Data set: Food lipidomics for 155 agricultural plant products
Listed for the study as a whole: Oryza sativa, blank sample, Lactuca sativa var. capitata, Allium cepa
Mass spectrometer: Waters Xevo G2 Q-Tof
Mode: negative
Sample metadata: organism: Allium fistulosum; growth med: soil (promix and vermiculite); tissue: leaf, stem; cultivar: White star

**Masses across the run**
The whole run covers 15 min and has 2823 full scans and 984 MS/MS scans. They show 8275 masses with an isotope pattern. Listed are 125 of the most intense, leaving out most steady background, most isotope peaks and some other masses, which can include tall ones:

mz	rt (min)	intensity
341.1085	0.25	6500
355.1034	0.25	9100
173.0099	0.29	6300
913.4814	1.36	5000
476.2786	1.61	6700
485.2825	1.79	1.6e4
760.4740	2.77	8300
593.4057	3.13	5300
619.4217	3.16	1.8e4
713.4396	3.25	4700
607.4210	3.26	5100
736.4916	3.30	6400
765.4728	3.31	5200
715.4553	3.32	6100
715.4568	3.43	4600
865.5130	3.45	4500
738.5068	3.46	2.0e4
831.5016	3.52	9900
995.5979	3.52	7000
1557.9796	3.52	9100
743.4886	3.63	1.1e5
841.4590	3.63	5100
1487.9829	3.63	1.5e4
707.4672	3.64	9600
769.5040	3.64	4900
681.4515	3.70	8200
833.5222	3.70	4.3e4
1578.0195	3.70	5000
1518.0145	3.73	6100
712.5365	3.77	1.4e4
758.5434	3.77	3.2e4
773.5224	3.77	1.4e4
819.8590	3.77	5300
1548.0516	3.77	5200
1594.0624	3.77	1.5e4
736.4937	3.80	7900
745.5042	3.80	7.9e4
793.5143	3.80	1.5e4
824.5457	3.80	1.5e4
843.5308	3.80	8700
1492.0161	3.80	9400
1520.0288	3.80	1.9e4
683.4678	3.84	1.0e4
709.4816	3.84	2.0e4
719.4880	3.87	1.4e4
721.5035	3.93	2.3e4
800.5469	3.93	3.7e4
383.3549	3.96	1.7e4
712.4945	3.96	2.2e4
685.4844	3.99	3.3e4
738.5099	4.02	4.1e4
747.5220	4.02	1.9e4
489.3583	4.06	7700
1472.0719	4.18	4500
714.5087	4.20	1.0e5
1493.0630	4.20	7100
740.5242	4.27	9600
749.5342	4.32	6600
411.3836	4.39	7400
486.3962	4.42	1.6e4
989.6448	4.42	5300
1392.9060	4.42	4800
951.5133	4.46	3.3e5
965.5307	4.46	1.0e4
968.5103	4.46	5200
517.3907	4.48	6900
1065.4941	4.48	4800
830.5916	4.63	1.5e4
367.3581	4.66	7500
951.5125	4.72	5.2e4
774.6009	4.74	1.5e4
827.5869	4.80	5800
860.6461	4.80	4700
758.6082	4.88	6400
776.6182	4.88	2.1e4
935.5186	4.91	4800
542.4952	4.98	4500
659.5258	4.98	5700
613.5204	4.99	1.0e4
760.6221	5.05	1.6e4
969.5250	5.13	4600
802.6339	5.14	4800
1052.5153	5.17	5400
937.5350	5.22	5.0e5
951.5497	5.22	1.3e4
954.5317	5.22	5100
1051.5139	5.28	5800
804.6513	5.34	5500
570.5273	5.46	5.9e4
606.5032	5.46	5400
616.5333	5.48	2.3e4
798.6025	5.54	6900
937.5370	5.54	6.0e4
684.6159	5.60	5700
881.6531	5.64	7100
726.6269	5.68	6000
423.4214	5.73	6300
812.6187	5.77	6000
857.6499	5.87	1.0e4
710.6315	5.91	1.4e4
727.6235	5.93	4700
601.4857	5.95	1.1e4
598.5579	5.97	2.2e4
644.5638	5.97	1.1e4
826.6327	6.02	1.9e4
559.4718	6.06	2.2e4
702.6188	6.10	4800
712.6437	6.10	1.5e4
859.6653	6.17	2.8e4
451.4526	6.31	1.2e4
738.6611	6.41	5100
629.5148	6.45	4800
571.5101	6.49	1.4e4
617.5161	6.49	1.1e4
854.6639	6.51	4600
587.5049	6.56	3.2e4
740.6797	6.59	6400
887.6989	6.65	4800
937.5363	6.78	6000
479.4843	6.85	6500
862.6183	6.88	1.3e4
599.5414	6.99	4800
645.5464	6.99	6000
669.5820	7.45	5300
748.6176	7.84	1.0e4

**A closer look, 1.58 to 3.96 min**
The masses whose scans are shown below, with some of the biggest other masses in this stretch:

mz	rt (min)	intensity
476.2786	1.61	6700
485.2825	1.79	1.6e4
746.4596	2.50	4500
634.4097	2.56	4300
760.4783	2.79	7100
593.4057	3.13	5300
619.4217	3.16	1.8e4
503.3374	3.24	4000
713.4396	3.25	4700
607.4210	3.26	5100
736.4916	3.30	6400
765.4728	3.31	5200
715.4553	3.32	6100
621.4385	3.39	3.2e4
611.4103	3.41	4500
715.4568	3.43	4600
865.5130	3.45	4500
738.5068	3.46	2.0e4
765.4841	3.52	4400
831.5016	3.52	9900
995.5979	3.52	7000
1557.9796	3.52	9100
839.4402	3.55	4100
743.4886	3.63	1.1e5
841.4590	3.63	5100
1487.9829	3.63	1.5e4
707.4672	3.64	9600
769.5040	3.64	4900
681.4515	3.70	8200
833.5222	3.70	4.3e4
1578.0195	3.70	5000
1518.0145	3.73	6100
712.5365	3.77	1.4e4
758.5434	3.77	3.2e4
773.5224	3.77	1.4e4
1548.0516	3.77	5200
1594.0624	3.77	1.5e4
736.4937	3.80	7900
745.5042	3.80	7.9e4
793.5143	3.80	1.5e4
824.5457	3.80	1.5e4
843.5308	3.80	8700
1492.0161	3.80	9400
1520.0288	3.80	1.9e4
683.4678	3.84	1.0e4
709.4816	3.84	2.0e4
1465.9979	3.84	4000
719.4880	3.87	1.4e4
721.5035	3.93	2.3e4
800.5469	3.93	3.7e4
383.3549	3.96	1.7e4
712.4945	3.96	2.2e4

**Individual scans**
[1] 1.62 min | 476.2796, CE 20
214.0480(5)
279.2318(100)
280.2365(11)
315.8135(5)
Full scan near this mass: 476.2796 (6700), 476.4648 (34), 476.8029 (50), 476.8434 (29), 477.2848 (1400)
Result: C23H43NO7P-; most likely C23H44NO7P as [M-H]-. No structure assigned. (p = 0.98). Likely class: Glycerophospholipids.
Annotated peaks:
- 279.2318 = C18H31O2-
- 214.0480 = C5H13NO6P-

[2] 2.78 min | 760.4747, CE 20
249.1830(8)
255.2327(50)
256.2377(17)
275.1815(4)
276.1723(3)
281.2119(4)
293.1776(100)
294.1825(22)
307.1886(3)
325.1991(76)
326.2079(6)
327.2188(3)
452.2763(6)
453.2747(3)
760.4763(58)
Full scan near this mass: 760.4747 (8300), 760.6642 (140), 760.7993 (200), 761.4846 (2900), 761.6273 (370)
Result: C39H71NO11P-; most likely C39H72NO11P as [M-H]-. No structure assigned. (p = 0.95). Likely class: Glycerophospholipids.
Annotated peaks:
- 760.4763 = C39H71NO11P- (precursor)
- 452.2763 = C21H43NO7P-
- 326.2079 = C14H33NO5P-
- 293.1776 = C17H25O4-
- 275.1815 = C21H23-
- 255.2327 = C16H31O2-

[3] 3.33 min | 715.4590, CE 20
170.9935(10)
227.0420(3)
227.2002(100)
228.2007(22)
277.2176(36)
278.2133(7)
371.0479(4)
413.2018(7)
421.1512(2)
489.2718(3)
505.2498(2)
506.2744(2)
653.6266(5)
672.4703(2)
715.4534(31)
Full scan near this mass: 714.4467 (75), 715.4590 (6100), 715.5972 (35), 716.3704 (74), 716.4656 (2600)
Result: [M-H]- of PG 14:0_18:3, C38H69O10P; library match, given at the level the spectrum supports. Chain lengths come from the fragments; sn-positions and double-bond positions are open.
Annotated peaks:
- 715.4534 = C38H68O10P- (precursor)
- 277.2176 = C18H29O2-
- 227.2002 = C14H27O2-

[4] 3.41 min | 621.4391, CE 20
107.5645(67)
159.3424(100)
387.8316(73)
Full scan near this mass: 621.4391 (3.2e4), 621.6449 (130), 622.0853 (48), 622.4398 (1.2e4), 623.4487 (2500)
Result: Best ion formula, uncertain: C36H61O8-. A better scan would help confirm this. Some main peaks are unassigned, so the spectrum may be mixed.

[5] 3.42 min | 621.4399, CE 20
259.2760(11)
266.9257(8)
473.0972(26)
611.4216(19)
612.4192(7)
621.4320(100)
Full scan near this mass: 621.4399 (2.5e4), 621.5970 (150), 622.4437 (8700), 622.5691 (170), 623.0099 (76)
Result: The ion is C36H61O8-. A better scan would help confirm this.

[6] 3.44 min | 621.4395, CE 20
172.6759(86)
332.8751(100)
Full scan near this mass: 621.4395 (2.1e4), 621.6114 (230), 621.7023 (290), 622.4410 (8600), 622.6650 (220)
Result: The ion is C36H61O8-. A better scan would help confirm this. Some main peaks are unassigned, so the spectrum may be mixed.

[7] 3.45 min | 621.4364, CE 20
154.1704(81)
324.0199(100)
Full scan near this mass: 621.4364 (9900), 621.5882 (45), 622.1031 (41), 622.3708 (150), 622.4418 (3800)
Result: The ion is C36H61O8-. A better scan would help confirm this.

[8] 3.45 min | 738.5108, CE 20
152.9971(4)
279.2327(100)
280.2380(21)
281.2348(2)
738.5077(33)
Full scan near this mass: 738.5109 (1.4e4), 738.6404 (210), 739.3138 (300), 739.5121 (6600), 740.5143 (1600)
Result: C41H73NO8P-; most likely C41H74NO8P as [M-H]-. No structure assigned. (p = 0.99). Likely class: Glycerophospholipids.
Annotated peaks:
- 738.5077 = C41H73NO8P- (precursor)
- 279.2327 = C18H31O2-

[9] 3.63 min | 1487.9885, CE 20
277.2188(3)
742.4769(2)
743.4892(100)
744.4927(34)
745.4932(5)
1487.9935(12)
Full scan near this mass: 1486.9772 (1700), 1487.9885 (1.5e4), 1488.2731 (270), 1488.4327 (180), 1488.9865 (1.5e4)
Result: The ion is C80H145O20P2-. This ion alone may not settle the call. Some main peaks are unassigned, so the spectrum may be mixed.

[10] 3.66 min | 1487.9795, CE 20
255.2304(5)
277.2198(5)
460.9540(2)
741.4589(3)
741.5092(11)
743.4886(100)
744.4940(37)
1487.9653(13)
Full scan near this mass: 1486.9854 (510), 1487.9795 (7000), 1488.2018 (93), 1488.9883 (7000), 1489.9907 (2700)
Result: The ion is C80H145O20P2-. This ion alone may not settle the call. Some main peaks are unassigned, so the spectrum may be mixed.

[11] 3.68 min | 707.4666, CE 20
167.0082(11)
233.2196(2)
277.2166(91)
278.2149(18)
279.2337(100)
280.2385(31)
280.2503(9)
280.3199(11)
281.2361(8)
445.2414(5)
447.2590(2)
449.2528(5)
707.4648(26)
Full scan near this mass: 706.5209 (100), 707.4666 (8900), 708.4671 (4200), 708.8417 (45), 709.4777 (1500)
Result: C40H68O8P-; most likely C40H69O8P as [M-H]-. No structure assigned. (p = 0.82). Likely class: Glycerophospholipids. A better scan would help confirm this.
Annotated peaks:
- 707.4648 = C40H68O8P- (precursor)
- 279.2337 = C18H31O2-
- 277.2166 = C18H29O2-
Candidates for C40H69O8P [M-H]-, with the chance of each:
- CCC=CCC=CCC=CCCCCCCCC(=O)OC(COC(=O)CCCCCCCC=CCC=CCCCC)COP(=O)(O)OCC, p=0.25
- CCC=CCC=CCC=CCCCCCCCC(=O)OC(COC(=O)CCCCCCCC=CCC=CCCCCC)COP(=O)(O)OC, p=0.14
- none of these, p=0.61

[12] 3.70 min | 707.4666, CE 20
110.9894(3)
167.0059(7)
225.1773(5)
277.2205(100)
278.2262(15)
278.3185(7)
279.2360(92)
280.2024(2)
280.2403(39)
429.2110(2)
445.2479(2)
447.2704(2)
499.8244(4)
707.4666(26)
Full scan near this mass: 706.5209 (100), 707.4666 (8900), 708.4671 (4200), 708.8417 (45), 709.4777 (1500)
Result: The ion is C40H68O8P-. A better scan would help confirm this. Some main peaks are unassigned, so the spectrum may be mixed.

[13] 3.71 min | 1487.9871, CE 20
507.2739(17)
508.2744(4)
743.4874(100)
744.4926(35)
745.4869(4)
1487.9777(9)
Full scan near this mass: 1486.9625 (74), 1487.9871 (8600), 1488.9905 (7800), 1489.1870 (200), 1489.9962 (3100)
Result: Best ion formula, uncertain: C80H145O20P2-. This ion alone may not settle the call. Some main peaks are unassigned, so the spectrum may be mixed.

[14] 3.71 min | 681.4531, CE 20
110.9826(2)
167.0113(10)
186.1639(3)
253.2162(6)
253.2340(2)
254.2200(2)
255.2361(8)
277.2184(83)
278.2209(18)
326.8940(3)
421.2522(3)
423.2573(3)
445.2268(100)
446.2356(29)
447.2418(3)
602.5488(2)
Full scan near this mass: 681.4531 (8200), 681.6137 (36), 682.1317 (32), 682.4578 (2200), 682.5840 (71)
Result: The ion is C38H66O8P-. A better scan would help confirm this. Some main peaks are unassigned, so the spectrum may be mixed.

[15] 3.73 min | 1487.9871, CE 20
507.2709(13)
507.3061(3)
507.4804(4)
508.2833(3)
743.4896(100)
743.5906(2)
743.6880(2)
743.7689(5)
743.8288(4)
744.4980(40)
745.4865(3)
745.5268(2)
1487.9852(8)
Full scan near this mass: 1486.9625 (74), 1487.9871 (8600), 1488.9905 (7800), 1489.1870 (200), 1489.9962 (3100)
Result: The ion is C80H145O20P2-. This ion alone may not settle the call. Some main peaks are unassigned, so the spectrum may be mixed.

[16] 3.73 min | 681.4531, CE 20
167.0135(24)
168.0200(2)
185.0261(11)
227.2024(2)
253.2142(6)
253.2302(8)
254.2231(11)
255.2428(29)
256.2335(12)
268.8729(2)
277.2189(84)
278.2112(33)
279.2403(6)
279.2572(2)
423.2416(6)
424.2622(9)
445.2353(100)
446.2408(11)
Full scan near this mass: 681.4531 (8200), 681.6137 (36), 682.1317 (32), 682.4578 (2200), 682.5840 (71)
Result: C38H66O8P-; most likely C38H67O8P as [M-H]-. No structure assigned. (p = 0.92). Likely class: Glycerophospholipids.
Annotated peaks:
- 445.2353 = C22H38O7P-
- 277.2189 = C18H29O2-
Candidates for C38H67O8P [M-H]-, with the chance of each:
- CCCCCC=CCC=CCC=CCCCCC(=O)OC(COC(=O)CCCCCCCC=CCCCCCC)COP(=O)(O)OC (in silico), p=0.09
- CCC=CCC=CCC=CCCCCCCCC(=O)OC(COC(=O)CCCCCCCC=CCCCCC)COP(=O)(O)OCC, p=0.05
- CCC=CCC=CCC=CCCCCCCCC(=O)OCC(COP(=O)(O)OC)OC(=O)CCCCCCCC=CCCCCCC (in silico), p=0.05
- none of these, p=0.81

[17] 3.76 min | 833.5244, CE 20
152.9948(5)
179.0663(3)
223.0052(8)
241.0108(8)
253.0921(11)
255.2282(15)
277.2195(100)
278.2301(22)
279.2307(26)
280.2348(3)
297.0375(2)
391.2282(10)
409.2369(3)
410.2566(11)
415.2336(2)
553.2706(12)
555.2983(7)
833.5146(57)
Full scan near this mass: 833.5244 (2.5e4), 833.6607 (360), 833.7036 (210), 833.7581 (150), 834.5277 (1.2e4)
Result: Probably PI 34:2, C43H79O13P, as [M-H]-. (p = 0.85).
Annotated peaks:
- 833.5146 = C43H78O13P- (precursor)
- 410.2566 = C23H39O4P-•
- 279.2307 = C18H31O2-
- 277.2195 = C18H29O2-
- 253.0921 = C9H17O8-
- 241.0108 = C6H10O8P-
- 152.9948 = C3H6O5P-

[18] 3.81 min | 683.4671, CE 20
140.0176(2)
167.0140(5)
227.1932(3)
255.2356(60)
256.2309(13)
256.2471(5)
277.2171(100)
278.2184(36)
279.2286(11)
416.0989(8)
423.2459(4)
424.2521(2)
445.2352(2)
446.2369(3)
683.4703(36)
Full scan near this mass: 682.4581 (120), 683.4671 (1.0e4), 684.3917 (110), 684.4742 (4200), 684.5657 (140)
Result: C38H68O8P-; most likely C38H69O8P as [M-H]-. No structure assigned. A better scan would help confirm this. (p = 0.91).
Annotated peaks:
- 683.4703 = C38H68O8P- (precursor)
- 277.2171 = C18H29O2-
Candidates for C38H69O8P [M-H]-, with the chance of each:
- CCC=CCC=CCC=CCCCCCCCC(=O)OC(COC(=O)CCCCCCCCCCCCCCC)COP(=O)(O)OC, p=0.25
- CCC=CCC=CCC=CCCCCCCCC(=O)OCC(COP(=O)(O)OC)OC(=O)CCCCCCCCCCCCCCC (in silico), p=0.04
- none of these, p=0.71

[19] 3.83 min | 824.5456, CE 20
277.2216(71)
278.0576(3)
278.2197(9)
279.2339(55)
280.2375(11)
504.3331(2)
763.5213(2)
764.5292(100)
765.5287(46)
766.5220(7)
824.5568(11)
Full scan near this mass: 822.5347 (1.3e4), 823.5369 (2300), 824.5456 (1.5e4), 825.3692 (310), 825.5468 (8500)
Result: The ion is C45H79NO10P-.

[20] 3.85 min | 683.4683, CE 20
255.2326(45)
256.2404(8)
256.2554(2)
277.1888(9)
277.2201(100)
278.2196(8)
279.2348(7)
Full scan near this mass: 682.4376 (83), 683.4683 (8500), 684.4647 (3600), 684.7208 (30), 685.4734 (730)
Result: The ion is C38H68O8P-. A better scan would help confirm this.

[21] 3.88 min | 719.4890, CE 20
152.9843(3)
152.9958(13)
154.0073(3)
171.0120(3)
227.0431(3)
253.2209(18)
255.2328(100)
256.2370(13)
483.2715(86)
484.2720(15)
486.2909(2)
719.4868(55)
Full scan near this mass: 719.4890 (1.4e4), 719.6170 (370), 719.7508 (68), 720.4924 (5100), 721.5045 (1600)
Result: C38H72O10P-; most likely C38H73O10P as [M-H]-. No structure assigned. (p = 0.98). Likely class: Glycerophospholipids.
Annotated peaks:
- 719.4868 = C38H72O10P- (precursor)
- 483.2715 = C22H44O9P-
- 255.2328 = C16H31O2-
- 152.9958 = C3H6O5P-

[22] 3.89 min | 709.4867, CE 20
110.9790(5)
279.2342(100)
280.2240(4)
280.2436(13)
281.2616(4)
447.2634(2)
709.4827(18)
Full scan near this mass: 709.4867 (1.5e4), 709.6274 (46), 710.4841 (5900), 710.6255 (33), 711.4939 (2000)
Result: C40H70O8P-; most likely C40H71O8P as [M-H]-. No structure assigned. (p = 0.93). Likely class: Glycerophospholipids. A better scan would help confirm this.
Annotated peaks:
- 709.4827 = C40H70O8P- (precursor)
- 279.2342 = C18H31O2-
Candidates for C40H71O8P [M-H]-, with the chance of each:
- CCC=CCC=CCC=CCCCCCCCC(=O)OC(COC(=O)CCCCCCCC=CCCCCCCCC)COP(=O)(O)OC, p=0.23
- CCC=CCC=CCC=CCCCCCCCCCC(=O)OC(COC(=O)CCCCCCCC=CCCCCCC)COP(=O)(O)OC, p=0.06
- CCCCC=CCC=CCCCCCCCC(=O)OCC(COP(=O)(O)OCC)OC(=O)CCCCCCCC=CCC=CCCCCC, p=0.06
- CCCC=CCC=CCCCCCCCC(=O)OCC(COP(=O)(O)OCCC)OC(=O)CCCCCCCC=CCC=CCCCCC, p=0.04
- none of these, p=0.61

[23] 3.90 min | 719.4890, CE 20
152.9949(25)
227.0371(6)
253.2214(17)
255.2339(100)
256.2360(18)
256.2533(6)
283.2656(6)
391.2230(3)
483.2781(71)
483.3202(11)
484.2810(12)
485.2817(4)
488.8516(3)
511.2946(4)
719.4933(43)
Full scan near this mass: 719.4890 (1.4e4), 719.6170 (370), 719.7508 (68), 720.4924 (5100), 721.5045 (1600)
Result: C38H72O10P-; most likely C38H73O10P as [M-H]-. No structure assigned.

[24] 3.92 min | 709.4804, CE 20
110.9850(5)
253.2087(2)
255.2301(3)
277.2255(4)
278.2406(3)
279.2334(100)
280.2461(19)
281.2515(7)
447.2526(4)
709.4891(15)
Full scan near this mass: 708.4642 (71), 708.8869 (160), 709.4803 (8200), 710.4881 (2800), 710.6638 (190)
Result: [M-H]- of C40H71O8P; a weak lead is CCCCCC=CCC=CCCCCCCCC(=O)OCC(COP(=O)(O)OC)OC(=O)CCCCCCCC=CCC=CCCCCC or something close to it. (p = 0.66). Likely class: Glycerophospholipids.
Annotated peaks:
- 709.4891 = C40H70O8P- (precursor)
- 279.2334 = C18H31O2-
- 110.9850 = CH4O4P-
Candidates for C40H71O8P [M-H]-, with the chance of each:
- CCCCC=CCC=CCCCCCCCC(=O)OCC(COP(=O)(O)OCC)OC(=O)CCCCCCCC=CCC=CCCCCC, p=0.06
- CCCCCC=CCC=CCCCCCCCC(=O)OCC(COP(=O)(O)OC)OC(=O)CCCCCCCC=CCC=CCCCCC, p=0.06
- CCCC=CCC=CCCCCCCCC(=O)OCC(COP(=O)(O)OCCC)OC(=O)CCCCCCCC=CCC=CCCCCC, p=0.04
- none of these, p=0.84

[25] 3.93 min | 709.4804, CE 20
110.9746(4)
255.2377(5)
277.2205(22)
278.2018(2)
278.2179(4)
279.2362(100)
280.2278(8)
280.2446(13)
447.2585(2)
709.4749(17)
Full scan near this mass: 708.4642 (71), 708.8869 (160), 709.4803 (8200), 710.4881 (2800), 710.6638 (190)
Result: The ion is C40H70O8P-. A better scan would help confirm this. Some main peaks are unassigned, so the spectrum may be mixed.

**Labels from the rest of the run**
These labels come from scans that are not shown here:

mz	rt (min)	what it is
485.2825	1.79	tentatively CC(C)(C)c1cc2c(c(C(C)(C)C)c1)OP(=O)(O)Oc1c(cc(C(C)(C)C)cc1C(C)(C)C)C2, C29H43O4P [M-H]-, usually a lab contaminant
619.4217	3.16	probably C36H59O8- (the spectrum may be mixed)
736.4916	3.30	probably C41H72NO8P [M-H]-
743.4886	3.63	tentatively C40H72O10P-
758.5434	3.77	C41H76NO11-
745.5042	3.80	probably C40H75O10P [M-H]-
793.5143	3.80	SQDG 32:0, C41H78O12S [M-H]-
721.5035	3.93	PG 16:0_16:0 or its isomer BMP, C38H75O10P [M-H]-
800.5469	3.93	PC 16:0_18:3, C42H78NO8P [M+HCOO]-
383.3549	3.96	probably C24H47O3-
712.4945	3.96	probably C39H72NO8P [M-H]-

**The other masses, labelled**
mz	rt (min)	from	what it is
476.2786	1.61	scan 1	probably C23H44NO7P [M-H]-
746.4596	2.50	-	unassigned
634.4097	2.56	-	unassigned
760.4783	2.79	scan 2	probably C39H72NO11P [M-H]-
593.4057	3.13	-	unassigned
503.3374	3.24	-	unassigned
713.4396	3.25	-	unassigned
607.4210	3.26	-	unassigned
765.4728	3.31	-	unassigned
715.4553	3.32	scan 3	putatively PG 14:0_18:3 or its isomer BMP, C38H69O10P [M-H]-
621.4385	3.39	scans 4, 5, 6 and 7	tentatively C36H61O8- (the spectrum may be mixed)
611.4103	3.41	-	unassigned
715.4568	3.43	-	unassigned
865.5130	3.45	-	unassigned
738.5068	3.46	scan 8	probably C41H74NO8P [M-H]-
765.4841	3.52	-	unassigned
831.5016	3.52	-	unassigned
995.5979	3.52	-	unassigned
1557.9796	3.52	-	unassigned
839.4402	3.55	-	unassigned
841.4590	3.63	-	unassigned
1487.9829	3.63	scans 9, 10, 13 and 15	probably C80H145O20P2- (the spectrum may be mixed)
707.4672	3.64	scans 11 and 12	probably C40H69O8P [M-H]-
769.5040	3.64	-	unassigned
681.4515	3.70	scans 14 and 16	probably C38H67O8P [M-H]-
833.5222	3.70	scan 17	likely PI 34:2, C43H79O13P [M-H]-
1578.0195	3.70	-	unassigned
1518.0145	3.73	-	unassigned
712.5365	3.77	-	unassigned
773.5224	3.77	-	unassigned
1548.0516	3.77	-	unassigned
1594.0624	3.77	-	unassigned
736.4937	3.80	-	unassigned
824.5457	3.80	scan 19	probably C45H79NO10P-
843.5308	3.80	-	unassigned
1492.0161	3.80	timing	probably [2M-H]- of the molecule that gives 745.5042 (C40H75O10P)
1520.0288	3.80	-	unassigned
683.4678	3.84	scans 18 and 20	probably C38H69O8P [M-H]-
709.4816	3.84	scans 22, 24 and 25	tentatively CCCCCC=CCC=CCCCCCCCC(=O)OCC(COP(=O)(O)OC)OC(=O)CCCCCCCC=CCC=CCCCCC or an isomer, C40H71O8P [M-H]-
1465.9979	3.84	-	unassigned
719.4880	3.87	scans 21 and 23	probably C38H73O10P [M-H]-

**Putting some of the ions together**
- At 3.80 min, 2 masses probably come from one molecule, C40H75O10P: 745.5042 [M-H]- and 1492.0161 [2M-H]-.